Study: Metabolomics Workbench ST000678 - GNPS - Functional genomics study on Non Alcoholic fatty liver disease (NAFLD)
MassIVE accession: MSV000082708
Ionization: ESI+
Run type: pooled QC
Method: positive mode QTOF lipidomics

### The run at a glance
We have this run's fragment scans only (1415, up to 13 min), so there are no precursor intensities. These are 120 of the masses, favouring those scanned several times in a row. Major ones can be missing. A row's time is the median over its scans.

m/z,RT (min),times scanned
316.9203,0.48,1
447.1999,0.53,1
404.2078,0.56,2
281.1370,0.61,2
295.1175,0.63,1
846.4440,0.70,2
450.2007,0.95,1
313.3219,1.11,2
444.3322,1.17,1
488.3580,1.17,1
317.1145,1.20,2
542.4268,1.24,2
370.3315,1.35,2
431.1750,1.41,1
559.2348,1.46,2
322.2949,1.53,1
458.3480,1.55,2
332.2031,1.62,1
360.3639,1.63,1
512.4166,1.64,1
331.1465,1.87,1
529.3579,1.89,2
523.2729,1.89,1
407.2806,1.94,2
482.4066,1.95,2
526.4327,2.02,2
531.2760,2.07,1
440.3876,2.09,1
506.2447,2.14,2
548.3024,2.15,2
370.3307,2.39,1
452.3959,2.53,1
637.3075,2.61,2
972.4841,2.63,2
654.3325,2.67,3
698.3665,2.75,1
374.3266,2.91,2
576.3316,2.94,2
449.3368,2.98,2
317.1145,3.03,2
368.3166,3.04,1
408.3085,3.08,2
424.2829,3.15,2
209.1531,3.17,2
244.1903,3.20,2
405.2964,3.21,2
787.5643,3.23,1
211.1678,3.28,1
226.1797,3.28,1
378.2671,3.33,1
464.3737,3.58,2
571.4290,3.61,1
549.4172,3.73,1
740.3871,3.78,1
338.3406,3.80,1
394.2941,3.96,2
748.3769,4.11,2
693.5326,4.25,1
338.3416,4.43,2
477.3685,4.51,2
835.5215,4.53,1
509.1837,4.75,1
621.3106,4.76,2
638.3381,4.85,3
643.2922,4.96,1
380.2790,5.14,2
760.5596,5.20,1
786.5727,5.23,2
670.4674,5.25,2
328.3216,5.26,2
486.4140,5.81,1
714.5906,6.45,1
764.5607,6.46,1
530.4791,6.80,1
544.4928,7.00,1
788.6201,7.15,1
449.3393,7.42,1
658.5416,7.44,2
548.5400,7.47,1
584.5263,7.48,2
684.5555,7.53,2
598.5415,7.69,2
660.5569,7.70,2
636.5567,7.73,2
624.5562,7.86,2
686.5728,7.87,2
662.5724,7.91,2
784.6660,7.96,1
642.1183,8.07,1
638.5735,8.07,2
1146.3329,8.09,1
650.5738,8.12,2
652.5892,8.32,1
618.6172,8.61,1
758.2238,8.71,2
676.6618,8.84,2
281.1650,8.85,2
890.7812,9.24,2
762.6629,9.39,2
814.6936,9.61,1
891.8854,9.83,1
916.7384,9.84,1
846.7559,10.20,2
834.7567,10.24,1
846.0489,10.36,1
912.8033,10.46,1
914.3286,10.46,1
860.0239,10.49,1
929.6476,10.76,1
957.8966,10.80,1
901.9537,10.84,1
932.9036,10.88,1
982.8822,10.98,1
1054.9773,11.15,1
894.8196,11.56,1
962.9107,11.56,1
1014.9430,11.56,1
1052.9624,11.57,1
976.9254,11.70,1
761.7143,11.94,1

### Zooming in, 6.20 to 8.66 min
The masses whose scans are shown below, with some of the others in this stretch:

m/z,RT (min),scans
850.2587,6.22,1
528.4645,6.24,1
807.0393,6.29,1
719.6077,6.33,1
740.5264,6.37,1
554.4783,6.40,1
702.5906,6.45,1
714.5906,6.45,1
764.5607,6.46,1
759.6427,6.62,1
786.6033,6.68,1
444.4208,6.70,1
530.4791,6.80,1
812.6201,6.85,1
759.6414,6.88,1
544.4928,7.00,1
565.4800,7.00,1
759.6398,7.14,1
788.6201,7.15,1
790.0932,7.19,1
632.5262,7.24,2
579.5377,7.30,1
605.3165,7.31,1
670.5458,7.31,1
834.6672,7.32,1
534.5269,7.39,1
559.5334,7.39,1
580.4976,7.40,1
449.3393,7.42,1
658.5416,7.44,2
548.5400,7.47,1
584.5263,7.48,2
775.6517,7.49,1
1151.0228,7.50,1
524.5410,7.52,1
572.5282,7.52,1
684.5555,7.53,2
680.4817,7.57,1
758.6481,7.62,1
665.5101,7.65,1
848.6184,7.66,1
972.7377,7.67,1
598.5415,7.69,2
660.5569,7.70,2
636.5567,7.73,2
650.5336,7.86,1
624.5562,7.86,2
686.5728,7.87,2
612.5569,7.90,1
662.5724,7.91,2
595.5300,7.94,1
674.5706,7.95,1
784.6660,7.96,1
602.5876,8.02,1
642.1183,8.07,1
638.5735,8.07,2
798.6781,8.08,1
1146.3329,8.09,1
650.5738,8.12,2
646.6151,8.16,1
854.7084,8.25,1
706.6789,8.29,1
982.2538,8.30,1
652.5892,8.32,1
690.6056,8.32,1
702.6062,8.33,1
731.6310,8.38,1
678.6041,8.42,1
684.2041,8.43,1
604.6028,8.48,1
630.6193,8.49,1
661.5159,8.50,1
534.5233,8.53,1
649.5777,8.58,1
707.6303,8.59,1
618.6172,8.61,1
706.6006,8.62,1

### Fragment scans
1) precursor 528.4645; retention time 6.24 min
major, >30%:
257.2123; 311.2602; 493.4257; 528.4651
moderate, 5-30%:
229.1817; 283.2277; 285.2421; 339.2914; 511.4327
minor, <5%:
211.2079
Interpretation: DG 28:1, C31H58O5, [M+NH4]+; diacylglycerol by its class-specific fragments.
Annotated peaks: 528.4651 precursor; 511.4327 C31H59O5+ (NH3 lost); 493.4257 C31H57O4+ (H2O + NH3 lost); 285.2421 C17H33O3+; 283.2277 C17H31O3+; 257.2123 C15H29O3+; 229.1817 C16H23N+•

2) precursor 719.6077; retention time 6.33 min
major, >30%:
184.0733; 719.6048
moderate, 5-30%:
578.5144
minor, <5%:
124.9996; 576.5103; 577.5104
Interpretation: sphingomyelin; SM 35:0;O2; C40H83N2O6P; [M+H]+.
Annotated peaks: 719.6048 precursor; 576.5103 C33H71NO4P+; 184.0733 C5H15NO4P+

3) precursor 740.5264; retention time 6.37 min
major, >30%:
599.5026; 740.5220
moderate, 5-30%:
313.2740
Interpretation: Fragments are those of a phosphatidylethanolamine. Mass fits PE 36:4, C41H74NO8P, as [M+H]+.
Annotated peaks: 740.5220 precursor; 599.5026 C39H67O4+; 313.2740 C19H37O3+

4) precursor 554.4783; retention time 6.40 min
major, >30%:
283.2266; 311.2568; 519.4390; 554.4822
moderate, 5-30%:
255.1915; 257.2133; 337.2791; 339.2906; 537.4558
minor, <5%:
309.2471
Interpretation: [M+NH4]+ of DG 14:1_16:1, C33H60O5 (rule-based lipid annotation). Chain lengths come from the fragments; sn-positions and double-bond positions are open.
Annotated peaks: 554.4822 precursor; 519.4390 C33H59O4+ (H2O + NH3 lost); 339.2906 C21H39O3+; 311.2568 C19H35O3+; 283.2266 C17H31O3+

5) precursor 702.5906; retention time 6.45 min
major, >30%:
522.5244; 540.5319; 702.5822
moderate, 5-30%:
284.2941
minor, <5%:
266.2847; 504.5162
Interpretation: Likely the lipid HexCer 34:0;O2 (C40H79NO8, [M+H]+).
Annotated peaks: 702.5822 precursor; 540.5319 C34H70NO3+; 522.5244 C34H68NO2+; 504.5162 C34H66NO+; 284.2941 C18H38NO+

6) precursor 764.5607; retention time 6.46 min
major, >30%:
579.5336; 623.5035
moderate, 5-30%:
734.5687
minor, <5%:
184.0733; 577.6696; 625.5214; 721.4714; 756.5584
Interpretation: A weak lead: PC O-34:3, C42H80NO7P, [M+Na]+. Another ion of the same compound would help confirm this.

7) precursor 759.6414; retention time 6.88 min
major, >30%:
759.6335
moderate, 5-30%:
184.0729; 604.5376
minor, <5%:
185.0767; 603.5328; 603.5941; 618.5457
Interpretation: Lipid: SM 38:1;O2 (C43H87N2O6P, [M+H]+).
Annotated peaks: 759.6335 precursor; 184.0729 C5H15NO4P+

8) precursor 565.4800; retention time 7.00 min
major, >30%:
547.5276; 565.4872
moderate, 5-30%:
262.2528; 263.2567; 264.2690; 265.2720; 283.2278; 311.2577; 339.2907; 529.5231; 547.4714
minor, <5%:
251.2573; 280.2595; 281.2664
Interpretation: Ion formula probably C35H65O5+. Much of the strong signal is not assigned to this ion.

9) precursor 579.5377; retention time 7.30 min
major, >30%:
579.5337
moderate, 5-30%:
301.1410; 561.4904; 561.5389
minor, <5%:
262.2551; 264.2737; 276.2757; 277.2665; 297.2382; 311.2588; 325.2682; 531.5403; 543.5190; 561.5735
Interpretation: Formula: undetermined. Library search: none.

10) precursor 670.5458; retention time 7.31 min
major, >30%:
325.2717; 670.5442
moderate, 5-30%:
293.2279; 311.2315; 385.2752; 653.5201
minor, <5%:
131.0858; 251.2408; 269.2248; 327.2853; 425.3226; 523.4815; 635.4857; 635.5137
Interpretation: Ion formula probably C42H72NO5+. This scan alone may not settle the call.
Annotated peaks: 670.5442 precursor; 385.2752 C25H37O3+; 325.2717 C20H37O3+

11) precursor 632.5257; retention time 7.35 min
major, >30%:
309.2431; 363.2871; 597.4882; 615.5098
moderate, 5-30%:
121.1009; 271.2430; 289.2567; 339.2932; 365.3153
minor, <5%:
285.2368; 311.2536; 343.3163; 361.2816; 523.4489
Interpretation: Level 3: DG 16:2_20:3 | C39H66O5 | [M+NH4]+.
Annotated peaks: 597.4882 C39H65O4+ (H2O + NH3 lost); 523.4489 C36H59O2+; 363.2871 C23H39O3+; 309.2431 C19H33O3+; 271.2430 C20H31+; 121.1009 C9H13+

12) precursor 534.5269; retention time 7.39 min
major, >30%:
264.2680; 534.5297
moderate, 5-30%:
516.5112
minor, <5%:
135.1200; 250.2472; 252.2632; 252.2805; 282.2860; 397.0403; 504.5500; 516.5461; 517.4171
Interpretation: [M+H-H2O]+ of Cer 18:1;O2/17:0, C35H69NO3 (rule-based lipid annotation).
Annotated peaks: 534.5297 precursor; 516.5112 C35H66NO+ (H2O lost); 264.2680 C18H34N+

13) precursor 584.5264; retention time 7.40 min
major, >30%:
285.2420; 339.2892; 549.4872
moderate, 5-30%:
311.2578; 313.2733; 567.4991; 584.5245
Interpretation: Lipid: DG 32:1 (C35H66O5, [M+NH4]+).
Annotated peaks: 584.5245 precursor; 567.4991 C35H67O5+ (NH3 lost); 549.4872 C35H65O4+ (H2O + NH3 lost); 339.2892 C21H39O3+; 313.2733 C19H37O3+; 311.2578 C19H35O3+; 285.2420 C17H33O3+

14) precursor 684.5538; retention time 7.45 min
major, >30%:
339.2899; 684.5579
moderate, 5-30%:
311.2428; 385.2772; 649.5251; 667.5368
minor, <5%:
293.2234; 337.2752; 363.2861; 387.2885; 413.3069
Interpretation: Ion formula probably C43H74NO5+. This scan alone may not settle the call.
Annotated peaks: 684.5579 precursor; 339.2899 C21H39O3+

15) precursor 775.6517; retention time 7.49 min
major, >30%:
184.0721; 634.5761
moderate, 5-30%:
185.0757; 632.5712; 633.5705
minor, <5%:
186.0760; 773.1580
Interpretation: Ion formula probably C44H90N2O6P+. What was isolated is the M+2 isotope of that ion.

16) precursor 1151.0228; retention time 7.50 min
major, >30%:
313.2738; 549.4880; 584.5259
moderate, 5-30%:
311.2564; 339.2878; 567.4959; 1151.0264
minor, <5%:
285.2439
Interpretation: Comes out with scan 13, and together they fit one molecule, C35H66O5, as [M+NH4]+ there and [2M+NH4]+ here. That would make the ion C70H136NO10+.

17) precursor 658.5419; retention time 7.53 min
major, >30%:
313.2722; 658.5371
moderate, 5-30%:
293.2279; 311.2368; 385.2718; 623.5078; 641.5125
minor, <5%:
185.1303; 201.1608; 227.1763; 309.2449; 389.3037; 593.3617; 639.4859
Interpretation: diacylglycerol; DG 16:0_22:6; C41H68O5; [M+NH4]+.
Annotated peaks: 658.5371 precursor; 641.5125 C41H69O5+ (NH3 lost); 389.3037 C25H41O3+; 385.2718 C25H37O3+; 313.2722 C19H37O3+; 311.2368 C22H31O+

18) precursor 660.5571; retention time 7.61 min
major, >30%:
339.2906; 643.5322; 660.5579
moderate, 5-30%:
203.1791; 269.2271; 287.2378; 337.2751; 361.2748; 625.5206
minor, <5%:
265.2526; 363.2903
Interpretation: diacylglycerol; DG 18:1_20:4; C41H70O5; [M+NH4]+.
Annotated peaks: 660.5579 precursor; 643.5322 C41H71O5+ (NH3 lost); 625.5206 C41H69O4+ (H2O + NH3 lost); 361.2748 C23H37O3+; 339.2906 C21H39O3+; 337.2751 C21H37O3+; 287.2378 C20H31O+; 269.2271 C20H29+; 203.1791 C15H23+

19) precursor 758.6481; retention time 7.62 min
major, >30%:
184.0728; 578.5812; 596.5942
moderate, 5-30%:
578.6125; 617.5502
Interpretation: Neutral losses: C6H10O5 to 596.5942, C6H12O6 to 578.5812. Formula: undetermined. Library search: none.

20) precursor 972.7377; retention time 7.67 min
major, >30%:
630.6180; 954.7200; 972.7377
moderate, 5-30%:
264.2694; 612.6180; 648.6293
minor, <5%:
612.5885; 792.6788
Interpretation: A weak lead: Hex2Cer 42:2;O2, C54H101NO13, [M+H]+.
Annotated peaks: 972.7377 precursor; 954.7200 C54H100NO12+ (H2O lost); 648.6293 C42H82NO3+; 630.6180 C42H80NO2+; 612.5885 C38H78NO4+; 264.2694 C18H34N+

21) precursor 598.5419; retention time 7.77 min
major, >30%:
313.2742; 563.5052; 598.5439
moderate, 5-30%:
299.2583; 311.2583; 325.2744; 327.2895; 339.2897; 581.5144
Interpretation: Level 3: DG 33:1 | C36H68O5 | [M+NH4]+.
Annotated peaks: 598.5439 precursor; 581.5144 C36H69O5+ (NH3 lost); 563.5052 C36H67O4+ (H2O + NH3 lost); 339.2897 C21H39O3+; 327.2895 C20H39O3+; 325.2744 C20H37O3+; 313.2742 C19H37O3+; 311.2583 C19H35O3+; 299.2583 C18H35O3+

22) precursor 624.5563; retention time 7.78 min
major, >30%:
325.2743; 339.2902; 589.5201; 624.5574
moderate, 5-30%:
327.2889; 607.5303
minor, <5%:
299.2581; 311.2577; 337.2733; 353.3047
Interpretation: Level 3: DG 17:1_18:1 | C38H70O5 | [M+NH4]+.
Annotated peaks: 624.5574 precursor; 607.5303 C38H71O5+ (NH3 lost); 589.5201 C38H69O4+ (H2O + NH3 lost); 339.2902 C21H39O3+; 327.2889 C20H39O3+; 325.2743 C20H37O3+

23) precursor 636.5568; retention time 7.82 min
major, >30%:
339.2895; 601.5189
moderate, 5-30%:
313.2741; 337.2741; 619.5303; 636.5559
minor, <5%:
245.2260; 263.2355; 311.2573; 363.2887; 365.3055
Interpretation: Level 3: DG 18:1_18:2 | C39H70O5 | [M+NH4]+.
Annotated peaks: 636.5559 precursor; 619.5303 C39H71O5+ (NH3 lost); 601.5189 C39H69O4+ (H2O + NH3 lost); 365.3055 C23H41O3+; 339.2895 C21H39O3+; 337.2741 C21H37O3+; 313.2741 C19H37O3+; 311.2573 C19H35O3+

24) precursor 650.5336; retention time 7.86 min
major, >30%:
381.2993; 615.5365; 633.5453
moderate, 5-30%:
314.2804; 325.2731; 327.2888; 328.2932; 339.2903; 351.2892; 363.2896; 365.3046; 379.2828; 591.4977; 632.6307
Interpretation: Ion formula probably C39H72NO6+. The call may need more than this one scan.

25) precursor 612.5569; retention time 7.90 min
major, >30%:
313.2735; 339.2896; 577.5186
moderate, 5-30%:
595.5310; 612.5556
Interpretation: The fragments point to diacylglycerol: DG 16:0_18:1, C37H70O5, [M+NH4]+.
Annotated peaks: 612.5556 precursor; 595.5310 C37H71O5+ (NH3 lost); 577.5186 C37H69O4+ (H2O + NH3 lost); 339.2896 C21H39O3+; 313.2735 C19H37O3+

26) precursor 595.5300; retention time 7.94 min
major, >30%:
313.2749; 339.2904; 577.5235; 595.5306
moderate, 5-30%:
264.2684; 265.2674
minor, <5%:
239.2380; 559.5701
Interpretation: Elutes with scan 25, and together they fit one molecule, C37H70O5, as [M+NH4]+ there and [M+H]+ here. So this ion is probably C37H71O5+.

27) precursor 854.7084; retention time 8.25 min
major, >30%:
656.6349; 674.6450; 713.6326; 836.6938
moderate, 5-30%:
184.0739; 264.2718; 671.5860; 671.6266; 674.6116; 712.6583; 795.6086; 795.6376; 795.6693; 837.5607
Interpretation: Likely the lipid HexCer 44:2;O3 (C50H95NO9, [M+H]+).
Annotated peaks: 836.6938 C50H94NO8+ (H2O lost); 795.6693 C48H91O8+ (C2H5NO lost); 795.6376 C47H87O9+ (C3H9N lost); 712.6583 C47H86NO3+; 674.6450 C44H84NO3+; 656.6349 C44H82NO2+

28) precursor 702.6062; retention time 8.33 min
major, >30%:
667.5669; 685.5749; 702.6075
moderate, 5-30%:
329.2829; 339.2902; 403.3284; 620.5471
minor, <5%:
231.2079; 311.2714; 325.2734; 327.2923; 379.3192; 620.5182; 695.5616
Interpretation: Neutral losses: NH3 to 685.5749, H2O + NH3 to 667.5669. Ranked ion formulas (unconfirmed): C44H80NO5+, score 0.60. If right, neutral C44H76O5, [M+NH4]+. Assuming C44H80NO5+: fragments: 685.5749 C44H77O5+, 667.5669 C44H75O4+, 379.3192 C24H43O3+, 339.2902 C21H39O3+, 329.2829 C23H37O+, 325.2734 C20H37O3+, 311.2714 C23H35+. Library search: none.

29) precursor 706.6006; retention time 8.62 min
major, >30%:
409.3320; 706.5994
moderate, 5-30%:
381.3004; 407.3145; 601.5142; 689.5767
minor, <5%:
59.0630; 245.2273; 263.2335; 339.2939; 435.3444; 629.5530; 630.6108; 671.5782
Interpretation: C43H80NO6+; most likely C43H76O6 as [M+NH4]+. No structure assigned. Class: Glycerolipids. This scan alone may not settle the call.
Annotated peaks: 706.5994 precursor; 629.5530 C41H73O4+ (C2H7NO2 lost); 435.3444 C27H47O4+; 409.3320 C25H45O4+; 407.3145 C25H43O4+; 381.3004 C23H41O4+; 245.2273 C18H29+

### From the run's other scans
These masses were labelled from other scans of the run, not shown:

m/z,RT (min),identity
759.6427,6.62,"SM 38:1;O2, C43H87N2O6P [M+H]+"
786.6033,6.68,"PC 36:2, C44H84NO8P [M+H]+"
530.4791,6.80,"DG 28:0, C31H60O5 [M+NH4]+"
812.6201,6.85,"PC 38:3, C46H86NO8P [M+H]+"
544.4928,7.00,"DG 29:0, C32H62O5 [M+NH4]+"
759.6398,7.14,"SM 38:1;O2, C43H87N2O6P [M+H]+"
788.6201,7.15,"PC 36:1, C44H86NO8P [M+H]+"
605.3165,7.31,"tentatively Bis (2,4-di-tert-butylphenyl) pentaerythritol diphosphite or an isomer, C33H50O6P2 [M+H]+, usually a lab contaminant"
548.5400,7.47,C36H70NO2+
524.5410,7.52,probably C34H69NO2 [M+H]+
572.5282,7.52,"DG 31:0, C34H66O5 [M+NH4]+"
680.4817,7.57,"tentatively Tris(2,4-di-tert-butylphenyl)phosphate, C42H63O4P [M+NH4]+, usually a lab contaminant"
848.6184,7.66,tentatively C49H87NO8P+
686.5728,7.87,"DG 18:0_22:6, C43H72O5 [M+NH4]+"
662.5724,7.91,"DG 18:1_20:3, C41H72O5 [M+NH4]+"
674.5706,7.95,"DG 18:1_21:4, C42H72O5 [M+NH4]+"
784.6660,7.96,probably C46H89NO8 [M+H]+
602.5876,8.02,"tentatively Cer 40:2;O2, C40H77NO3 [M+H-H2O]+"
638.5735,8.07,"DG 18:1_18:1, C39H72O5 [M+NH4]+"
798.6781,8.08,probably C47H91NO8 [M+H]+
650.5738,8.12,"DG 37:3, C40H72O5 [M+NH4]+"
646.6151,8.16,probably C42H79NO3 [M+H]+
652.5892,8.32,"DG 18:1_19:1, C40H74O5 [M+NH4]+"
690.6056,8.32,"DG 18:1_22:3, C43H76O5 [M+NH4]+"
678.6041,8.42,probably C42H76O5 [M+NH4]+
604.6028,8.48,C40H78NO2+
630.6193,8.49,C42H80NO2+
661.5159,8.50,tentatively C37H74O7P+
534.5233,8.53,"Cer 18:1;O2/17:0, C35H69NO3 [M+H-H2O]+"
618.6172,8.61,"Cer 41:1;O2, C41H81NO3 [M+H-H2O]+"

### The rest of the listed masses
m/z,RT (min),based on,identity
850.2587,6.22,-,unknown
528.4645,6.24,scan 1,"DG 28:1, C31H58O5 [M+NH4]+"
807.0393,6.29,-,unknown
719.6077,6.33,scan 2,"SM 35:0;O2, C40H83N2O6P [M+H]+"
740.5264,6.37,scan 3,"PE 36:4, C41H74NO8P [M+H]+"
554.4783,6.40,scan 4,"DG 14:1_16:1, C33H60O5 [M+NH4]+"
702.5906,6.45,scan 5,"likely HexCer 34:0;O2, C40H79NO8 [M+H]+"
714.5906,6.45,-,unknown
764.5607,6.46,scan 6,"tentatively PC O-34:3, C42H80NO7P [M+Na]+"
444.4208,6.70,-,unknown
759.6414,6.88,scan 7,"SM 38:1;O2, C43H87N2O6P [M+H]+"
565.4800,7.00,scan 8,tentatively C35H65O5+ (the spectrum may be mixed)
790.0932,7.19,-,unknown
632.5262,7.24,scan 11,"DG 16:2_20:3, C39H66O5 [M+NH4]+"
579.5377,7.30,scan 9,unknown
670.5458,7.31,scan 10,tentatively C42H72NO5+
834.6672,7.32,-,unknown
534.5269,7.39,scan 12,"Cer 18:1;O2/17:0, C35H69NO3 [M+H-H2O]+"
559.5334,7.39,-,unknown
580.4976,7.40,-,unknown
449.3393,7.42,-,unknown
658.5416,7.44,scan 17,"DG 16:0_22:6, C41H68O5 [M+NH4]+"
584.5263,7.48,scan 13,"DG 32:1, C35H66O5 [M+NH4]+"
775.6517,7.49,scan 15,perhaps an isotope peak of C44H90N2O6P+
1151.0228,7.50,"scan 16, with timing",probably [2M+NH4]+ of the molecule that gives 584.5263 (DG 32:1)
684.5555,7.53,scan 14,tentatively C43H74NO5+
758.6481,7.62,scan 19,unknown
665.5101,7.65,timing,probably [M+Na]+ of the molecule that gives 660.5569 (DG 18:1_20:4)
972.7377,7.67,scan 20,"tentatively Hex2Cer 42:2;O2, C54H101NO13 [M+H]+"
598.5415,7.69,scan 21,"DG 33:1, C36H68O5 [M+NH4]+"
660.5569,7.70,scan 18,"DG 18:1_20:4, C41H70O5 [M+NH4]+"
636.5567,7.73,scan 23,"DG 18:1_18:2, C39H70O5 [M+NH4]+"
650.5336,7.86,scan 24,tentatively C39H72NO6+
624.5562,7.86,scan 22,"DG 17:1_18:1, C38H70O5 [M+NH4]+"
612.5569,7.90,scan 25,"DG 16:0_18:1, C37H70O5 [M+NH4]+"
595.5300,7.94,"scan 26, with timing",probably [M+H]+ of the molecule that gives 612.5569 (DG 16:0_18:1)
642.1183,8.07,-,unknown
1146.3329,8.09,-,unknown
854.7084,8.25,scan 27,"likely HexCer 44:2;O3, C50H95NO9 [M+H]+"
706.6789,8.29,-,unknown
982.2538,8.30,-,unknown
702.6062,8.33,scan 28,unknown
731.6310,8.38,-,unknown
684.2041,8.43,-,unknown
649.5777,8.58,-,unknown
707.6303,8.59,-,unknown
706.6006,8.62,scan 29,probably C43H76O6 [M+NH4]+

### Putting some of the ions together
- At 7.48 min, 2 masses probably come from one molecule, DG 32:1 (C35H66O5): 584.5263 [M+NH4]+ and 1151.0228 [2M+NH4]+.
- At 7.70 min, 2 masses probably come from one molecule, DG 18:1_20:4 (C41H70O5): 660.5569 [M+NH4]+ and 665.5101 [M+Na]+.
- At 7.90 min, 2 masses probably come from one molecule, DG 16:0_18:1 (C37H70O5): 612.5569 [M+NH4]+ and 595.5300 [M+H]+.